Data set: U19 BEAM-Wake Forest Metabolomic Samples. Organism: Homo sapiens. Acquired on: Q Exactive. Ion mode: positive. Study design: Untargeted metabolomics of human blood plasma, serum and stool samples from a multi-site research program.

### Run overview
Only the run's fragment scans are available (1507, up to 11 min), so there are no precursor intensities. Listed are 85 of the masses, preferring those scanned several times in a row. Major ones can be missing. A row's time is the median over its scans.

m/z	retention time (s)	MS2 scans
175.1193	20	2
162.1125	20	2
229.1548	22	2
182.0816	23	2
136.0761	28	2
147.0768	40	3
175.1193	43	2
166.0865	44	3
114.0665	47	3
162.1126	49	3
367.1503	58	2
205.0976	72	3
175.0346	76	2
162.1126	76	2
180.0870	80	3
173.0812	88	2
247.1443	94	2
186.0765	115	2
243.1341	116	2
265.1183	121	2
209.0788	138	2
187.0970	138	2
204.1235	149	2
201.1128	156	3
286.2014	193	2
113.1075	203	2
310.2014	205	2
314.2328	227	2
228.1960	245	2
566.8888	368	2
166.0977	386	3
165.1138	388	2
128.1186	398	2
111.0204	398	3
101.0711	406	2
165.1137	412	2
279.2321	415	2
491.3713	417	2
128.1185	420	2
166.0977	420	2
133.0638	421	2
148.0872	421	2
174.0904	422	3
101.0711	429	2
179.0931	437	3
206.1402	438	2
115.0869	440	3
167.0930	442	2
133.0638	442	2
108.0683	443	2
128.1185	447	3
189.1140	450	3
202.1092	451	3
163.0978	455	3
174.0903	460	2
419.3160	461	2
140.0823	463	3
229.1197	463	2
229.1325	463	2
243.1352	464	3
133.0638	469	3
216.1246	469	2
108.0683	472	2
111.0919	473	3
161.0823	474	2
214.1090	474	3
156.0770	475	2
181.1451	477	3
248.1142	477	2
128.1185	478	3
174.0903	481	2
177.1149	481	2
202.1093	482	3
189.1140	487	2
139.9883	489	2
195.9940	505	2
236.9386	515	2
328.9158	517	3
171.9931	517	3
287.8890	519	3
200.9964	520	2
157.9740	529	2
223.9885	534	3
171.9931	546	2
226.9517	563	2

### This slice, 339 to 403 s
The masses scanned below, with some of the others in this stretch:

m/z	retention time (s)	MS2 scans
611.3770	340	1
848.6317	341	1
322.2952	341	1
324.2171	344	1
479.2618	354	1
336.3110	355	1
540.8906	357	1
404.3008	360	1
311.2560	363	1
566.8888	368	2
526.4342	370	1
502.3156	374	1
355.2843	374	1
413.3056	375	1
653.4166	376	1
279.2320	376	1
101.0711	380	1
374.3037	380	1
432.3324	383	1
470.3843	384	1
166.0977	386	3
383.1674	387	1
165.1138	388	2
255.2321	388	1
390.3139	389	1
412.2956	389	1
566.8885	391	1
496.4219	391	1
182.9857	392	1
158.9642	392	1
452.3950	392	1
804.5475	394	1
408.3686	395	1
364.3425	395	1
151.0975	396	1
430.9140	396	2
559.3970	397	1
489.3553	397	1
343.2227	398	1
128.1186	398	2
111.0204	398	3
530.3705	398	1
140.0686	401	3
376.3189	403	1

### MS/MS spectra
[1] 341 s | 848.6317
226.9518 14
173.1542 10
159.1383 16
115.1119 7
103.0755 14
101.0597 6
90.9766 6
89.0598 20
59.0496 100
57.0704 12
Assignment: Likely formula C42H86O15 ([M+NH4]+, ion C42H90NO15+). A better scan would help confirm this. (p = 0.73).
Assigned peaks: 57.0704 C4H9+; 59.0496 C3H7O+; 89.0598 C4H9O2+; 101.0597 C5H9O2+; 103.0755 C5H11O2+; 115.1119 C7H15O+; 159.1383 C9H19O2+; 173.1542 C10H21O2+

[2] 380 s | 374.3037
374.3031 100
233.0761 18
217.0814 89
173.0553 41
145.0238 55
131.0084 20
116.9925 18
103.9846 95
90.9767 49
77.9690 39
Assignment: The ion is C22H41NNaO2+. Another ion of the same compound would help confirm this. Some main peaks are unassigned, so the spectrum may be mixed.

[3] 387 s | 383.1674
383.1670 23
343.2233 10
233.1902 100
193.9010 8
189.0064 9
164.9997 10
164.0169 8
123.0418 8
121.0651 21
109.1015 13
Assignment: Small ions: 121.0651 C8H9O+, 109.1015 C8H13+. No confident formula. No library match.

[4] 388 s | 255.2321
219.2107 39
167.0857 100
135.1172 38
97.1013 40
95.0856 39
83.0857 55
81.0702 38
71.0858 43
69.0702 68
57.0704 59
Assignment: The ion is C16H31O2+. (p = 1.00). Likely class: Fatty Acyls.
Assigned peaks: 57.0704 C4H9+; 69.0702 C5H9+; 71.0858 C5H11+; 81.0702 C6H9+; 83.0857 C6H11+; 95.0856 C7H11+; 97.1013 C7H13+; 135.1172 C10H15+; 219.2107 C16H27+ (loss of 2 H2O)

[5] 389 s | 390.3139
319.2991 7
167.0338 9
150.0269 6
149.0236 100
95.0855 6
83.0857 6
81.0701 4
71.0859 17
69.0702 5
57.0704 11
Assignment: Small ions: 95.0855 C7H11+, 83.0857 C6H11+, 71.0859 C5H11+, 57.0704 C4H9+. No confident formula. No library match.

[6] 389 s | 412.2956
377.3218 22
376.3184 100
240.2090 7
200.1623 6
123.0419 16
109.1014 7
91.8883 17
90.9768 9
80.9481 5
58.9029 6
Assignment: Mass differences fit HCl to 376.3184. Small ions: 109.1014 C8H13+. No confident formula. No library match.

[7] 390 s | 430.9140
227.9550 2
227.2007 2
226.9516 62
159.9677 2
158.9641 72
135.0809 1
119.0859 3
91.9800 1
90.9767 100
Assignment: Likely salt cluster ion. (p = 0.84)

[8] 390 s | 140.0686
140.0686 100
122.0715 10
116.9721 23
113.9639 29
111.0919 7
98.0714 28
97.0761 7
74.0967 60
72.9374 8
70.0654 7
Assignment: Small ions: 98.0714 C4H8N3+, 70.0654 C4H8N+. No confident formula. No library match.

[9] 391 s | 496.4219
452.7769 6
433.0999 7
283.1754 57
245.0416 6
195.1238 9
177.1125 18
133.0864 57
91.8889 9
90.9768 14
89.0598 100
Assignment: Likely formula C26H54O7 ([M+NH4]+, ion C26H58NO7+). (p = 0.90). Likely class: Organooxygen compounds.
Assigned peaks: 195.1238 C8H19O5+; 283.1754 C12H27O7+

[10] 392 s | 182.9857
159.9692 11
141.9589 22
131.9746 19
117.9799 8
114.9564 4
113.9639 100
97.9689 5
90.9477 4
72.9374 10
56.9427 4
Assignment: Likely inorganic or metal-containing ion. (p = 0.80)

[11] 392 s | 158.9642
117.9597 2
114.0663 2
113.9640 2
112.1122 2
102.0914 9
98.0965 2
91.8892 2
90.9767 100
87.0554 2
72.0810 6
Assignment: Likely salt cluster ion. A better scan would help confirm this. (p = 0.78)

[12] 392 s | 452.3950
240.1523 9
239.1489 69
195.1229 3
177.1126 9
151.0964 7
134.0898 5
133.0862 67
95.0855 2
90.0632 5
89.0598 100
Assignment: [M+NH4]+ of C24H50O6; probably CCCCCCCCCCCCCCOCCOCCOCCOCCOCCO or a near isomer. (p = 0.73). Likely class: Organooxygen compounds.
Assigned peaks: 151.0964 C6H15O4+; 239.1489 C10H23O6+

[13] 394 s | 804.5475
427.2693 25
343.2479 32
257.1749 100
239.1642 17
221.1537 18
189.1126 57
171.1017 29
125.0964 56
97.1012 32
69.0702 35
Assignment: Likely formula C42H74O13 ([M+NH4]+, ion C42H78NO13+). (p = 0.78).
Assigned peaks: 69.0702 C5H9+; 97.1012 C7H13+; 125.0964 C8H13O+; 171.1017 C9H15O3+; 189.1126 C9H17O4+; 221.1537 C14H21O2+; 239.1642 C14H23O3+; 257.1749 C14H25O4+; 343.2479 C19H35O5+; 427.2693 C23H39O7+

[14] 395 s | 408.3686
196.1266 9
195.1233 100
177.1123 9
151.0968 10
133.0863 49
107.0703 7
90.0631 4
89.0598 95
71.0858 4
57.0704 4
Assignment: Tentatively 2-[2-[2-(2-tetradecoxyethoxy)ethoxy]ethoxy]ethanol, CCCCCCCCCCCCCCOCCOCCOCCOCCO or a related isomer (C22H46O5, [M+NH4]+). (p = 0.63). Likely class: Organooxygen compounds.
Assigned peaks: 57.0704 C4H9+; 107.0703 C4H11O3+; 151.0968 C6H15O4+; 195.1233 C8H19O5+

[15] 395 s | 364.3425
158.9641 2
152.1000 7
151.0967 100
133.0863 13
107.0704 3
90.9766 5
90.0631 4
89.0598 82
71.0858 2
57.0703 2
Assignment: Tentatively 2-[2-(2-tetradecoxyethoxy)ethoxy]ethanol, CCCCCCCCCCCCCCOCCOCCOCCO or a related isomer (C20H42O4, [M+NH4]+). (p = 0.52). Likely class: Organooxygen compounds.
Assigned peaks: 151.0967 C6H15O4+

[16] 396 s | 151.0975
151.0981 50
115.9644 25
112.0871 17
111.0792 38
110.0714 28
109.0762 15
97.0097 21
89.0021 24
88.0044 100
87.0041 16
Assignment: The ion is C7H11N4+. A better scan would help confirm this. Some main peaks are unassigned, so the spectrum may be mixed.

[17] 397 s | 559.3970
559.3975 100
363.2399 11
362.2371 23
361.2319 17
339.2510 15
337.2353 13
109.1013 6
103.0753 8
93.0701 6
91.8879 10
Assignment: Small ions: 109.1013 C8H13+, 103.0753 C5H11O2+, 93.0701 C7H9+. No confident formula. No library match.

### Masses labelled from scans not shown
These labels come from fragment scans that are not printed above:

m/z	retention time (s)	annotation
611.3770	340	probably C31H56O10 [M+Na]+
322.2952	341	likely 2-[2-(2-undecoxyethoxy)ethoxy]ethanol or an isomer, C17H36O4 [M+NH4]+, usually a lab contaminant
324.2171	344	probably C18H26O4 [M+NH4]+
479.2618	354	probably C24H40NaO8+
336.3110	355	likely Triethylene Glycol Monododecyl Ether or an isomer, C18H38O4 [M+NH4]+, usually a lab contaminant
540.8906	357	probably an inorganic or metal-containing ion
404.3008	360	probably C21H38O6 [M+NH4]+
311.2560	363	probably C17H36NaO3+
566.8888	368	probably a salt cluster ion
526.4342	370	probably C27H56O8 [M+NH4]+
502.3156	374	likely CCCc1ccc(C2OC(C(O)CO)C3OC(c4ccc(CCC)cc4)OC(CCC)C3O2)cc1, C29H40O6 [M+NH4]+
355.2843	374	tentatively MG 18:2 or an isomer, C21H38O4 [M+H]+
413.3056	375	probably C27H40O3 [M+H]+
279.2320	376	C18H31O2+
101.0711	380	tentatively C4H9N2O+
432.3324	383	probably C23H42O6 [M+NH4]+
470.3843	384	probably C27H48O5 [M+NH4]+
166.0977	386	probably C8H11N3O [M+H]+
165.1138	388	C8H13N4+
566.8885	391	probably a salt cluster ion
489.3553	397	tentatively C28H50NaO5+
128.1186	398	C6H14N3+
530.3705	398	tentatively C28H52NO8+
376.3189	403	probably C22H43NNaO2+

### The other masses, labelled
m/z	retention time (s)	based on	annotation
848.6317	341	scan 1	probably C42H86O15 [M+NH4]+
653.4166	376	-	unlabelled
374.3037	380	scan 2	probably C22H41NNaO2+ (the spectrum may be mixed)
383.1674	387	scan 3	unlabelled
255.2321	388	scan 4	C16H31O2+
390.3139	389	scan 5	unlabelled
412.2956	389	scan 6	unlabelled
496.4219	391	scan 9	probably C26H54O7 [M+NH4]+
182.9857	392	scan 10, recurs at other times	probably an inorganic or metal-containing ion (perhaps background, or a peak's tail)
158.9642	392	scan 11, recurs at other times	probably a salt cluster ion (perhaps background, or a peak's tail)
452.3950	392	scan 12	likely CCCCCCCCCCCCCCOCCOCCOCCOCCOCCO or an isomer, C24H50O6 [M+NH4]+, usually a lab contaminant
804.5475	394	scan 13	probably C42H74O13 [M+NH4]+
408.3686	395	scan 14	tentatively 2-[2-[2-(2-tetradecoxyethoxy)ethoxy]ethoxy]ethanol or an isomer, C22H46O5 [M+NH4]+, usually a lab contaminant
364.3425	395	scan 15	tentatively 2-[2-(2-tetradecoxyethoxy)ethoxy]ethanol or an isomer, C20H42O4 [M+NH4]+, usually a lab contaminant
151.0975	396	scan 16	probably C7H11N4+ (the spectrum may be mixed)
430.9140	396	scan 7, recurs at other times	probably a salt cluster ion (perhaps background, or a peak's tail)
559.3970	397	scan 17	unlabelled
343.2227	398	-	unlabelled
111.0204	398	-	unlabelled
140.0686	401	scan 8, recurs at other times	unlabelled (perhaps background, or a peak's tail)